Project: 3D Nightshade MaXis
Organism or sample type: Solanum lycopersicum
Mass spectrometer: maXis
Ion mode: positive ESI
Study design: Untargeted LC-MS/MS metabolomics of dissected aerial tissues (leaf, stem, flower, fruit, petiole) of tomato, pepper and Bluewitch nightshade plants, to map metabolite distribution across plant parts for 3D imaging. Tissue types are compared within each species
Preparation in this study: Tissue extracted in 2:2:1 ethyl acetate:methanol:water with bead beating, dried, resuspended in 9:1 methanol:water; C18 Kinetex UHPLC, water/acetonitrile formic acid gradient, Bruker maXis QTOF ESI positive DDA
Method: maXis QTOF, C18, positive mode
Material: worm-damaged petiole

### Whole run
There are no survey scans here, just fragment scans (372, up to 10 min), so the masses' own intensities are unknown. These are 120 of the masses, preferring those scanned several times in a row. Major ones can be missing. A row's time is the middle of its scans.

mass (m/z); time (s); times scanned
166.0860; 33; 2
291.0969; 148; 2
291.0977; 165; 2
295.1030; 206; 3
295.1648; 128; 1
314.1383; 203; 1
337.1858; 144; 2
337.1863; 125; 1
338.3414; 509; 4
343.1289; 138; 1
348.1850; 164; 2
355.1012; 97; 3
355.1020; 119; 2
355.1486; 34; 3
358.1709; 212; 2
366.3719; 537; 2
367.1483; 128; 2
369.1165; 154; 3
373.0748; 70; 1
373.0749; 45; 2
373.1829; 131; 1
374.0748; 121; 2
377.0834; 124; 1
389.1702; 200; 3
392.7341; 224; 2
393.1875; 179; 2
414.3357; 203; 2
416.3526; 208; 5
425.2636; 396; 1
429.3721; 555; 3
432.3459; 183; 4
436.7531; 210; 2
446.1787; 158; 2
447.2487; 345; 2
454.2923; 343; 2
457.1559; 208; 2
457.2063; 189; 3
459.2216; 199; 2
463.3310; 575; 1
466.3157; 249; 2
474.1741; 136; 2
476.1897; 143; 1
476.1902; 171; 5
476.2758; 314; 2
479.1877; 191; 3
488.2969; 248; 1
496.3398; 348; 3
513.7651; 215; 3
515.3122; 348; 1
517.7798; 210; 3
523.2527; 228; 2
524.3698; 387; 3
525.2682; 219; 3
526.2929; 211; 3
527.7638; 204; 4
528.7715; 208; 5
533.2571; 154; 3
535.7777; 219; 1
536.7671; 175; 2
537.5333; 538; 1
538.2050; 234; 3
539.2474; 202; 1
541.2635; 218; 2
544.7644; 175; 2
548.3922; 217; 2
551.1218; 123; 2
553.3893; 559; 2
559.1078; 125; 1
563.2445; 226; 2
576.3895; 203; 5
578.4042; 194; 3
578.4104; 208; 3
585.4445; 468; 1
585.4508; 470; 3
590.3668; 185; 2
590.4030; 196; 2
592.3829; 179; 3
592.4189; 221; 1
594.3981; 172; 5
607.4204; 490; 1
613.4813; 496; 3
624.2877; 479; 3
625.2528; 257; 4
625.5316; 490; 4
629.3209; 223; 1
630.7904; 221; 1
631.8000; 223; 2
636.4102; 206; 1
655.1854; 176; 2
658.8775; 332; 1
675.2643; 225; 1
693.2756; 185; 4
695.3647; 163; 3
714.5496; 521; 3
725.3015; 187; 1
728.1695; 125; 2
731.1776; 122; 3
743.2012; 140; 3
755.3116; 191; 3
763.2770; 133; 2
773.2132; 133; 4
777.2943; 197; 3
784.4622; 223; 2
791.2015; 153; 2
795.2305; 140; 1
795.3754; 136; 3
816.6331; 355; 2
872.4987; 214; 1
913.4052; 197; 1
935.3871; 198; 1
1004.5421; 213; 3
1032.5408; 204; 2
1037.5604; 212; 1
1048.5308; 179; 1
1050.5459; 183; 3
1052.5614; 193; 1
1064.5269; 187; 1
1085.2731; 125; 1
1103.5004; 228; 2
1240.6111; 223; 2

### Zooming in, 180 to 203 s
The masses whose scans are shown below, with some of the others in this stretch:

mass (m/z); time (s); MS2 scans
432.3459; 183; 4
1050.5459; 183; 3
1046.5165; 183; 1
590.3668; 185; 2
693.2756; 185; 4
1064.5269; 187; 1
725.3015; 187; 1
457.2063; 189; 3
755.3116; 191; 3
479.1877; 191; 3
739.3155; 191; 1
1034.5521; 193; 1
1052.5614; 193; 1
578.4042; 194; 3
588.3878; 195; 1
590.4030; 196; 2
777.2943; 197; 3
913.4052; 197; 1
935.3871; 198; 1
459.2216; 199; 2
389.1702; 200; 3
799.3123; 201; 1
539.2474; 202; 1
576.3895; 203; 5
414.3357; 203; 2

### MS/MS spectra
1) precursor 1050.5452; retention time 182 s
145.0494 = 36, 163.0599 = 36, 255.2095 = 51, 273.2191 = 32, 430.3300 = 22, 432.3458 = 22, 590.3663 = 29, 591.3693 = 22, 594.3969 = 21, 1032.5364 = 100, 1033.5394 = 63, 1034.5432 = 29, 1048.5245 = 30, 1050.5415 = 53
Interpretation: C50H84NO22+; most likely C50H83NO22 as [M+H]+. No structure assigned. Confidence 0.92. Likely class: Steroids and steroid derivatives.
Structure candidates for C50H83NO22 [M+H]+, most likely first: Lycoperoside H, CC1CNC2C(C)C3C(CC4C5CCC6CC(OC7OC(CO)C(OC8OC(CO)C(O)C(OC9OCC(O)C(O)C9O)C8OC8OC(CO)C(O)C(O)C8O)C(O)C7O)CCC6(C)C5CCC43C)OC2(O)C1, p=0.18; CC1CNC2(OC3CC4C5CCC6CC(OC7OC(CO)C(OC8OC(CO)C(O)C(OC9OCC(O)C(O)C9O)C8OC8OC(CO)C(O)C(O)C8O)C(O)C7O)CCC6(C)C5CCC4(C)C3C2C)C(O)C1 (in silico), p=0.15; something else, p=0.67
Peaks: 1050.5415 precursor; 1033.5394 C50H83NO21+•; 1032.5364 C50H82NO21+; 594.3969 C33H56NO8+; 591.3693 C30H55O11+; 590.3663 C33H52NO8+; 432.3458 C27H46NO3+; 430.3300 C27H44NO3+; 273.2191 C19H29O+; 255.2095 C19H27+; 163.0599 C6H11O5+; 145.0494 C6H9O4+

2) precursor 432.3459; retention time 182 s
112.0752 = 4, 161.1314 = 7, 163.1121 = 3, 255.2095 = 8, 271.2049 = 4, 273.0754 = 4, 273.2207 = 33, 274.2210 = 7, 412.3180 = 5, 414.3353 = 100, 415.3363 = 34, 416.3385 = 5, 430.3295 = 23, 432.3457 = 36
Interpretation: [M+H]+ of C27H45NO3; a weak lead is CC1CNC2C(C)C3C(CC4C5CCC6CC(O)CCC6(C)C5CCC43C)OC2(O)C1 or something close to it. Confidence 0.50. Likely class: Steroids and steroid derivatives.
Structure candidates for C27H45NO3 [M+H]+, most likely first: CC1CNC2C(C)C3C(CC4C5CCC6CC(O)CCC6(C)C5CCC43C)OC2(O)C1, p=0.35; CC1CNC2(CC1O)OC1CC3C4CCC5CC(O)CCC5(C)C4CCC3(C)C1C2C, p=0.06; Peimine, CC1CCC2N(C1)CC1C3CC4C(CC(O)C5CC(O)CCC54C)C3CCC1C2(C)O, p=0.03; something else, p=0.56
Peaks: 432.3457 precursor; 414.3353 C27H44NO2+; 273.2207 C19H29O+; 255.2095 C19H27+; 161.1314 C12H17+

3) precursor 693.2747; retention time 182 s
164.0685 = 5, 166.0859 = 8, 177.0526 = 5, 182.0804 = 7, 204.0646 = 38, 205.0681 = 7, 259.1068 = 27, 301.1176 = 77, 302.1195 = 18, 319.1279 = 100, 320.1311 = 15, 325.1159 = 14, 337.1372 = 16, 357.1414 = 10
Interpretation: C35H41N4O11+; most likely C35H40N4O11 as [M+H]+. No structure assigned. Confidence 0.71.
Structure candidates for C35H40N4O11 [M+H]+, most likely first: COC(=O)C1C(=O)c2c([nH]c(Cc3[nH]c(C=O)c(C)c3CCO)c2C)C1c1[nH]c(C=C2NC(=O)C(C(O)CO)=C2CO)c(C)c1CCC(=O)O (in silico), p=0.11; something else, p=0.89
Peaks: 337.1372 C16H21N2O6+; 319.1279 C16H19N2O5+; 301.1176 C16H17N2O4+; 259.1068 C14H15N2O3+; 204.0646 C11H10NO3+; 182.0804 C9H12NO3+; 166.0859 C9H12NO2+

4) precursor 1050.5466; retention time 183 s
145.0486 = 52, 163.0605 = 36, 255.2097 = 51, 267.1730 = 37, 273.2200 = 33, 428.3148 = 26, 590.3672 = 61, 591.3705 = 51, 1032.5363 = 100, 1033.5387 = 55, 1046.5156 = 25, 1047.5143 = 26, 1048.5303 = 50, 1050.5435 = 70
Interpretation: C50H84NO22+; most likely C50H83NO22 as [M+H]+. No structure assigned. Confidence 0.81.
Peaks: 1050.5435 precursor; 1033.5387 C50H83NO21+•; 1032.5363 C50H82NO21+; 591.3705 C30H55O11+; 590.3672 C33H52NO8+; 428.3148 C27H42NO3+; 273.2200 C19H29O+; 267.1730 C19H23O+; 255.2097 C19H27+; 163.0605 C6H11O5+; 145.0486 C6H9O4+

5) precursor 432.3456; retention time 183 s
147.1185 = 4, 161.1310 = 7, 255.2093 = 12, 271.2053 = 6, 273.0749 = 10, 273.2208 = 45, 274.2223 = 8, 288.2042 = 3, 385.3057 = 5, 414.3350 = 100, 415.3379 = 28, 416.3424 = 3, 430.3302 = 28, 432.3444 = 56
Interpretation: C27H46NO3+; most likely C27H45NO3 as [M+H]+. No structure assigned. Confidence 0.96. Likely class: Steroids and steroid derivatives.
Structure candidates for C27H45NO3 [M+H]+, most likely first: CC1CNC2(OC3CC4C5CCC6CC(O)CCC6(C)C5CCC4(C)C3C2C)C(O)C1, p=0.18; Peimine, CC1CCC2N(C1)CC1C3CC4C(CC(O)C5CC(O)CCC54C)C3CCC1C2(C)O, p=0.09; CC1CNC2C(C)C3C(CC4C5CCC6CC(O)CCC6(C)C5CCC43C)OC2(O)C1, p=0.09; CC1CNC2(CC1O)OC1CC3C4CCC5CC(O)CCC5(C)C4CCC3(C)C1C2C, p=0.04; something else, p=0.60
Peaks: 432.3444 precursor; 414.3350 C27H44NO2+; 273.2208 C19H29O+; 271.2053 C19H27O+; 255.2093 C19H27+

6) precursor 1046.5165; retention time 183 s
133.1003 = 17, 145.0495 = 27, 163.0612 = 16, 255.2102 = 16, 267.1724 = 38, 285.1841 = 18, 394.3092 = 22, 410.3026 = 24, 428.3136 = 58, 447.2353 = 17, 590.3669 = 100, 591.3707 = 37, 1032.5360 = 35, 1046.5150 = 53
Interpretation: C50H80NO22+; most likely C50H79NO22 as [M+H]+. No structure assigned. Confidence 0.72. Likely class: Steroids and steroid derivatives.
Peaks: 1046.5150 precursor; 590.3669 C33H52NO8+; 447.2353 C25H35O7+; 428.3136 C27H42NO3+; 394.3092 C27H40NO+; 285.1841 C19H25O2+; 267.1724 C19H23O+; 255.2102 C19H27+; 145.0495 C6H9O4+; 133.1003 C10H13+

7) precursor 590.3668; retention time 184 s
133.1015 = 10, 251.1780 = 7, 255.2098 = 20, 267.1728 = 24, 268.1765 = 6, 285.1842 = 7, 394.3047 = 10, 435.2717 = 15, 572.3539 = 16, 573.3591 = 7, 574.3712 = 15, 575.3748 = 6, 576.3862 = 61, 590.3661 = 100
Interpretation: Mass differences fit H2O to 572.3539. Fragments with one fitting formula: 133.1015 C10H13+.

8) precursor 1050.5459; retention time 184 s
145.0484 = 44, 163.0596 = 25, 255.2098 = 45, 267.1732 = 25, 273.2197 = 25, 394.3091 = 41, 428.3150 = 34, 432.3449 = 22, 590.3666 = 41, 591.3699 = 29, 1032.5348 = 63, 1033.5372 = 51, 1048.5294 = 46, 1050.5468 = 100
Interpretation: Likely Lycoperoside H, CC1CNC2C(C)C3C(CC4C5CCC6CC(OC7OC(CO)C(OC8OC(CO)C(O)C(OC9OCC(O)C(O)C9O)C8OC8OC(CO)C(O)C(O)C8O)C(O)C7O)CCC6(C)C5CCC43C)OC2(O)C1 or a close isomer (C50H83NO22, [M+H]+). Confidence 0.76. Likely class: Steroids and steroid derivatives.
Peaks: 1050.5468 precursor; 1033.5372 C50H83NO21+•; 1032.5348 C50H82NO21+; 591.3699 C30H55O11+; 590.3666 C33H52NO8+; 432.3449 C27H46NO3+; 428.3150 C27H42NO3+; 394.3091 C27H40NO+; 273.2197 C19H29O+; 267.1732 C19H23O+; 255.2098 C19H27+; 163.0596 C6H11O5+; 145.0484 C6H9O4+

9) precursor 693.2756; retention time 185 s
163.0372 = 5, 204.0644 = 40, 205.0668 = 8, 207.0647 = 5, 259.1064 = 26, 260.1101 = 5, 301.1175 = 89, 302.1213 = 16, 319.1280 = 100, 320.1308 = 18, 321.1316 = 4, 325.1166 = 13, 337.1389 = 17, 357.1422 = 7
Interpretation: Ion formula probably C35H41N4O11+. Confidence 0.74. Likely class: Tetrapyrroles and derivatives.
Peaks: 337.1389 C16H21N2O6+; 325.1166 C18H17N2O4+; 319.1280 C16H19N2O5+; 301.1175 C16H17N2O4+; 259.1064 C14H15N2O3+; 207.0647 C11H11O4+; 204.0644 C11H10NO3+

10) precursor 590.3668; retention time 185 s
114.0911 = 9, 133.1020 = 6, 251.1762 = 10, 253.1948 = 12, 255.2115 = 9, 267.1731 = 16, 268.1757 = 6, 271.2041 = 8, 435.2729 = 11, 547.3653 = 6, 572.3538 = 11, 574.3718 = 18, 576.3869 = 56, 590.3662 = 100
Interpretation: Mass differences fit H2O to 572.3538. Fragments with one fitting formula: 133.1020 C10H13+.

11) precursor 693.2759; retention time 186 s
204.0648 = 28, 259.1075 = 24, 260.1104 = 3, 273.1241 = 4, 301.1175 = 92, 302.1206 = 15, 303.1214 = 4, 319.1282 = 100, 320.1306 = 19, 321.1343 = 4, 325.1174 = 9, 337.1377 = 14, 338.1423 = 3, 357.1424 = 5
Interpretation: Ion formula probably C35H41N4O11+. Confidence 0.74. Likely class: Tetrapyrroles and derivatives.
Peaks: 357.1424 C19H21N2O5+; 337.1377 C16H21N2O6+; 325.1174 C18H17N2O4+; 319.1282 C16H19N2O5+; 301.1175 C16H17N2O4+; 273.1241 C15H17N2O3+; 259.1075 C14H15N2O3+; 204.0648 C11H10NO3+

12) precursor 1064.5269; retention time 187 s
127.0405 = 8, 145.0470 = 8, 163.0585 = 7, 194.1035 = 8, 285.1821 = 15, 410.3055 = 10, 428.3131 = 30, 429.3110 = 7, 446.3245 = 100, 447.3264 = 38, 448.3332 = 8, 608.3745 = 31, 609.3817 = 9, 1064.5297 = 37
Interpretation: C50H82NO23+; most likely C50H81NO23 as [M+H]+. No structure assigned. Confidence 0.81. Likely class: Steroids and steroid derivatives.
Peaks: 1064.5297 precursor; 446.3245 C27H44NO4+; 410.3055 C27H40NO2+

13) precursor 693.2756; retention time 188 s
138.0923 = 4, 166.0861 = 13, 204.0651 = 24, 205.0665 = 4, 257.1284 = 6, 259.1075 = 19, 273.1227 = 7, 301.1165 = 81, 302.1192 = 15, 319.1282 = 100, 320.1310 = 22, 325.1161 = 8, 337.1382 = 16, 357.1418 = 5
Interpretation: C35H41N4O11+; most likely C35H40N4O11 as [M+H]+. No structure assigned. Confidence 0.80.
Structure candidates for C35H40N4O11 [M+H]+, most likely first: COC(=O)C1C(=O)c2c([nH]c(Cc3[nH]c(C=O)c(C)c3CCO)c2C)C1c1[nH]c(C=C2NC(=O)C(C(O)C(O)O)=C2C)c(C)c1CCC(=O)O (in silico), p=0.05; COC(=O)C1C(=O)c2c([nH]c(Cc3[nH]c(C=O)c(C)c3CCO)c2C)C1c1[nH]c(C=C2NC(=O)C(C(O)CO)=C2CO)c(C)c1CCC(=O)O (in silico), p=0.05; something else, p=0.90
Peaks: 337.1382 C16H21N2O6+; 325.1161 C18H17N2O4+; 319.1282 C16H19N2O5+; 301.1165 C16H17N2O4+; 273.1227 C15H17N2O3+; 259.1075 C14H15N2O3+; 257.1284 C15H17N2O2+; 204.0651 C11H10NO3+; 166.0861 C9H12NO2+

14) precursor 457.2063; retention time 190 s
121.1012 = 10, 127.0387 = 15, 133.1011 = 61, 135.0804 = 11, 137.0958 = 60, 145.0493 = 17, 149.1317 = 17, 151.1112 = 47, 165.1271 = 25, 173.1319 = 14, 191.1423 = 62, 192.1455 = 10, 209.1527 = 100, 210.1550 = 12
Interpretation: C22H33O10+; most likely C22H32O10 as [M+H]+. No structure assigned. Confidence 0.94. Likely class: Fatty Acyls.
Structure candidates for C22H32O10 [M+H]+, most likely first: CC1=CC(=O)CC(C)(C)C1C=CC(C)OC1OC(COC(=O)CC(=O)O)C(O)C(O)C1O (in silico), p=0.19; something else, p=0.81
Peaks: 209.1527 C13H21O2+; 191.1423 C13H19O+; 173.1319 C13H17+; 165.1271 C11H17O+; 151.1112 C10H15O+; 149.1317 C11H17+; 145.0493 C6H9O4+; 137.0958 C9H13O+; 135.0804 C9H11O+; 133.1011 C10H13+; 127.0387 C6H7O3+; 121.1012 C9H13+

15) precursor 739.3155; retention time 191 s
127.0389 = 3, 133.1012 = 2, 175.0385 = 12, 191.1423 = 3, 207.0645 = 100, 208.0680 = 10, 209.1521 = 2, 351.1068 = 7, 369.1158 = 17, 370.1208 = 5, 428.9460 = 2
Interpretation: Ion formula probably C36H51O16+. Confidence 0.78.
Peaks: 369.1158 C17H21O9+; 351.1068 C17H19O8+; 207.0645 C11H11O4+; 175.0385 C10H7O3+

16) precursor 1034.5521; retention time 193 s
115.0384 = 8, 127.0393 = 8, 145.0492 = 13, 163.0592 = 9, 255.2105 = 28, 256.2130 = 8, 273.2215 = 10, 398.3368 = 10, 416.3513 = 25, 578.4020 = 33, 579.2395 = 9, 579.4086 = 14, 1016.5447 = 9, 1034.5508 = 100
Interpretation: Likely Tomatine, CC1CCC2(NC1)OC1CC3C4CCC5CC(OC6OC(CO)C(OC7OC(CO)C(O)C(OC8OCC(O)C(O)C8O)C7OC7OC(CO)C(O)C(O)C7O)C(O)C6O)CCC5(C)C4CCC3(C)C1C2C or a close isomer (C50H83NO21, [M+H]+). Confidence 0.81. Likely class: Steroids and steroid derivatives.
Peaks: 1034.5508 precursor; 1016.5447 C50H82NO20+; 579.4086 C30H59O10+; 579.2395 C29H39O12+; 578.4020 C33H56NO7+; 416.3513 C27H46NO2+; 273.2215 C19H29O+; 255.2105 C19H27+; 163.0592 C6H11O5+; 145.0492 C6H9O4+; 127.0393 C6H7O3+; 115.0384 C5H7O3+

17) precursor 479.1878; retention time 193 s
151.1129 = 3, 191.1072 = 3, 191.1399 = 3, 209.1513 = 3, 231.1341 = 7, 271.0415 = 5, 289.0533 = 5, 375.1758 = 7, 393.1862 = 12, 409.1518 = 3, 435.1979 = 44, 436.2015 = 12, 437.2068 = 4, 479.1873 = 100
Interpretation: Comes out with scan 14, and together they fit one molecule, C22H32O10, as [M+H]+ there and [M+Na]+ here. That would make the ion C22H32NaO10+.
Structure candidates for C22H32O10 [M+Na]+, most likely first: CC1=CC(=O)CC(C)(C)C1C=CC(C)OC1OC(COC(=O)CC(=O)O)C(O)C(O)C1O (in silico), p=0.19; something else, p=0.81
Peaks: 479.1873 precursor; 435.1979 C21H32NaO8+; 393.1862 C19H30NaO7+; 375.1758 C19H28NaO6+; 271.0415 C9H12NaO8+; 231.1341 C13H20NaO2+; 209.1513 C11H22NaO2+; 191.1399 C11H20NaO+; 191.1072 C12H15O2+

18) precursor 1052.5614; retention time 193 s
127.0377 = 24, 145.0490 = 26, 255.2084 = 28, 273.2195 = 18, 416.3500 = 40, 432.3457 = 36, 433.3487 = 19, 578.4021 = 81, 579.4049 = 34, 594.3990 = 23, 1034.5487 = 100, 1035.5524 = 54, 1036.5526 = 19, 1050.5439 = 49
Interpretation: Likely CC(CN)CCC1(O)OC2CC3C4CCC5CC(OC6OC(CO)C(OC7OC(CO)C(O)C(OC8OCC(O)C(O)C8O)C7OC7OC(CO)C(O)C(O)C7O)C(O)C6O)CCC5(C)C4CCC3(C)C2C1C or a close isomer (C50H85NO22, [M+H]+). Confidence 0.77. Likely class: Steroids and steroid derivatives.
Peaks: 1035.5524 C50H85NO21+•; 1034.5487 C50H84NO21+; 594.3990 C33H56NO8+; 432.3457 C27H46NO3+; 416.3500 C27H46NO2+; 273.2195 C19H29O+; 145.0490 C6H9O4+

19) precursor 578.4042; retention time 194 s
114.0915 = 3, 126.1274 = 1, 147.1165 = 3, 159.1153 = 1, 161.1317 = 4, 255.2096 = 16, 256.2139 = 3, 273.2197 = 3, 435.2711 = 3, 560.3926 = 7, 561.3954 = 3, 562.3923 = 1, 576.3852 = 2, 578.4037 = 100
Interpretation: Likely CC1CCC2(NC1)OC1CC3C4CCC5CC(OC6OC(CO)C(O)C(O)C6O)CCC5(C)C4CCC3(C)C1C2C or a close isomer (C33H55NO7, [M+H]+). Confidence 0.70. Likely class: Steroids and steroid derivatives.
Peaks: 578.4037 precursor; 560.3926 C33H54NO6+; 435.2711 C25H39O6+; 273.2197 C19H29O+; 255.2096 C19H27+; 161.1317 C12H17+; 147.1165 C11H15+; 126.1274 C8H16N+; 114.0915 C6H12NO+

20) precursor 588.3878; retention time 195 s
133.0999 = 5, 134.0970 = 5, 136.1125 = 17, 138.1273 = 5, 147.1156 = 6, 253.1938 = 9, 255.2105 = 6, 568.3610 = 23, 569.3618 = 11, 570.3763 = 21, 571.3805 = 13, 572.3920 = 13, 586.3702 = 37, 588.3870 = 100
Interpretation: Mass differences fit H2O to 570.3763. Fragments with one fitting formula: 138.1273 C9H16N+, 136.1125 C9H14N+, 134.0970 C9H12N+. Ranked ion formulas (unconfirmed): C32H55NNaO7+, score 0.10.

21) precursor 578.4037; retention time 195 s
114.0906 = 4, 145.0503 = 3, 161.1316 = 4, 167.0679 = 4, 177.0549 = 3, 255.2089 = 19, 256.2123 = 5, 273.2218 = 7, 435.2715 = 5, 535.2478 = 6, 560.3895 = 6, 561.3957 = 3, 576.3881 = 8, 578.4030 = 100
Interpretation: [M+H]+ of C33H55NO7; a weak lead is CC1CCC2(NC1)OC1CC3C4CCC5CC(OC6OC(CO)C(O)C(O)C6O)CCC5(C)C4CCC3(C)C1C2C or something close to it. Confidence 0.54. Likely class: Steroids and steroid derivatives.
Peaks: 578.4030 precursor; 435.2715 C25H39O6+; 273.2218 C19H29O+; 255.2089 C19H27+; 177.0549 C10H9O3+; 161.1316 C12H17+; 145.0503 C6H9O4+; 114.0906 C6H12NO+

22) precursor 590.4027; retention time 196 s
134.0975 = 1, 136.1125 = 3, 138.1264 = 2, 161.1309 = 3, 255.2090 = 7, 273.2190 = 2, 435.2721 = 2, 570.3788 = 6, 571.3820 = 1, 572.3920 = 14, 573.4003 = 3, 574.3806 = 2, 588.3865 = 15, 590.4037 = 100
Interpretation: Mass differences fit H2O to 572.3920. Ranked ion formulas (unconfirmed): C32H57NNaO7+, score 0.52. If right, neutral C32H57NO7, [M+Na]+. If C32H57NNaO7+: fragments: 572.3920 C32H55NNaO6+, 273.2190 C17H30NaO+, 138.1264 C9H16N+, 136.1125 C9H14N+.

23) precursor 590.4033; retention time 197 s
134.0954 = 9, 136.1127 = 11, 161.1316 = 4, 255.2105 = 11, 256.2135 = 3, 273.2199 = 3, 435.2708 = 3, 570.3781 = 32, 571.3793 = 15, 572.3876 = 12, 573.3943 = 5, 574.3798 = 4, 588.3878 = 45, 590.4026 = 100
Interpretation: Fragments with one fitting formula: 161.1316 C12H17+, 136.1127 C9H14N+, 134.0954 C9H12N+.

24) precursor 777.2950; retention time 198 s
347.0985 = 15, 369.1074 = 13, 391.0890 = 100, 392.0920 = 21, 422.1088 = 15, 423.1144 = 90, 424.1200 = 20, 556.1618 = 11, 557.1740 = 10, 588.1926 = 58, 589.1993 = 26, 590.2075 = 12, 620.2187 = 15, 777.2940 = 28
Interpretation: Ion formula probably C36H50NaO17+. Another ion of the same compound would help confirm this. Confidence 0.54.
Peaks: 777.2940 precursor; 557.1740 C21H33O17+; 391.0890 C15H19O12+; 347.0985 C14H19O10+

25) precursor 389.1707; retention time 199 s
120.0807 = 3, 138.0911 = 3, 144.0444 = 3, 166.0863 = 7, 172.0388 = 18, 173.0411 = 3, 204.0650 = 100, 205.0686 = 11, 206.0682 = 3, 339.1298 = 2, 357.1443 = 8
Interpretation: C20H25N2O6+; most likely C20H24N2O6 as [M+H]+. No structure assigned. Confidence 0.73.
Peaks: 357.1443 C19H21N2O5+; 204.0650 C11H10NO3+; 172.0388 C10H6NO2+; 166.0863 C9H12NO2+

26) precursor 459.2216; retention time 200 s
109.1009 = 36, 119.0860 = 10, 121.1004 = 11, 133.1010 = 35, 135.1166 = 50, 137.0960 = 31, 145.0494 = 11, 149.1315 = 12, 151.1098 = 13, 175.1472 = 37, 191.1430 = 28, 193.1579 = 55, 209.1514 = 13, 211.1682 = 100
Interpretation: [M+H]+ of C22H34O10; a weak lead is CC1=CC(=O)CC(C)(C)C1CCC(C)OC1OC(COC(=O)CC(=O)O)C(O)C(O)C1O or something close to it. Confidence 0.66. Likely class: Fatty Acyls.
Peaks: 211.1682 C13H23O2+; 193.1579 C13H21O+; 191.1430 C13H19O+; 175.1472 C13H19+; 149.1315 C11H17+; 145.0494 C6H9O4+; 137.0960 C9H13O+; 135.1166 C10H15+; 133.1010 C10H13+; 121.1004 C9H13+; 119.0860 C9H11+; 109.1009 C8H13+

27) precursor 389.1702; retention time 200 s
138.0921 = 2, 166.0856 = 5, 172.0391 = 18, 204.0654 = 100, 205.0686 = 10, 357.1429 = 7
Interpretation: C20H25N2O6+; most likely C20H24N2O6 as [M+H]+. No structure assigned. Confidence 0.73.
Peaks: 357.1429 C19H21N2O5+; 204.0654 C11H10NO3+; 172.0391 C10H6NO2+; 166.0856 C9H12NO2+

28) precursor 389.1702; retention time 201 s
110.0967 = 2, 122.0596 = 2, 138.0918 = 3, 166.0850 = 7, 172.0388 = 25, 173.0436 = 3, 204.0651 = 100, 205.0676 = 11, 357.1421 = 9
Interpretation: C20H25N2O6+; most likely C20H24N2O6 as [M+H]+. No structure assigned. Confidence 0.72.
Peaks: 357.1421 C19H21N2O5+; 204.0651 C11H10NO3+; 172.0388 C10H6NO2+; 166.0850 C9H12NO2+

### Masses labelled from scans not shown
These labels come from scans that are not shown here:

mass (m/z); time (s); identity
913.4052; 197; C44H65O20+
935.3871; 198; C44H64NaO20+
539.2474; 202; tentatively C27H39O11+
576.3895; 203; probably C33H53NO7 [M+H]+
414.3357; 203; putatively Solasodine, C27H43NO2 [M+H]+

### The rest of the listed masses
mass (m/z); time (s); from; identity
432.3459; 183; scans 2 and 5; tentatively CC1CNC2C(C)C3C(CC4C5CCC6CC(O)CCC6(C)C5CCC43C)OC2(O)C1 or an isomer, C27H45NO3 [M+H]+
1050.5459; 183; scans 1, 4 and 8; likely Lycoperoside H or an isomer, C50H83NO22 [M+H]+
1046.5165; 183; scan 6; probably C50H79NO22 [M+H]+
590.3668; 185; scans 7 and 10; unassigned
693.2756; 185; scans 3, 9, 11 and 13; probably C35H40N4O11 [M+H]+
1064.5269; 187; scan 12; probably C50H81NO23 [M+H]+
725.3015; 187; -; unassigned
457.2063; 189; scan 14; probably C22H32O10 [M+H]+
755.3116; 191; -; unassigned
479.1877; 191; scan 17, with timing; probably [M+Na]+ of the molecule that gives 457.2063 (C22H32O10)
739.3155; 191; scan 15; tentatively C36H51O16+
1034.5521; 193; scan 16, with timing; likely Tomatine or an isomer, C50H83NO21 [M+H]+, though it may just be [M+H-H2O]+ of the molecule that gives 1052.5614 (C50H85NO22)
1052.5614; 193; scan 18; likely CC(CN)CCC1(O)OC2CC3C4CCC5CC(OC6OC(CO)C(OC7OC(CO)C(O)C(OC8OCC(O)C(O)C8O)C7OC7OC(CO)C(O)C(O)C7O)C(O)C6O)CCC5(C)C4CCC3(C)C2C1C or an isomer, C50H85NO22 [M+H]+
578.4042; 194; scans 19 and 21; likely CC1CCC2(NC1)OC1CC3C4CCC5CC(OC6OC(CO)C(O)C(O)C6O)CCC5(C)C4CCC3(C)C1C2C or an isomer, C33H55NO7 [M+H]+
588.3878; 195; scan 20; unassigned
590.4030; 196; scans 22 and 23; unassigned
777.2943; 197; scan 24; tentatively C36H50NaO17+
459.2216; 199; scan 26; tentatively CC1=CC(=O)CC(C)(C)C1CCC(C)OC1OC(COC(=O)CC(=O)O)C(O)C(O)C1O or an isomer, C22H34O10 [M+H]+
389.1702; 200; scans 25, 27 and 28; probably C20H24N2O6 [M+H]+
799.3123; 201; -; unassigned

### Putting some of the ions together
- At 189 s, 2 masses probably come from one molecule, C22H32O10: 457.2063 [M+H]+ and 479.1877 [M+Na]+.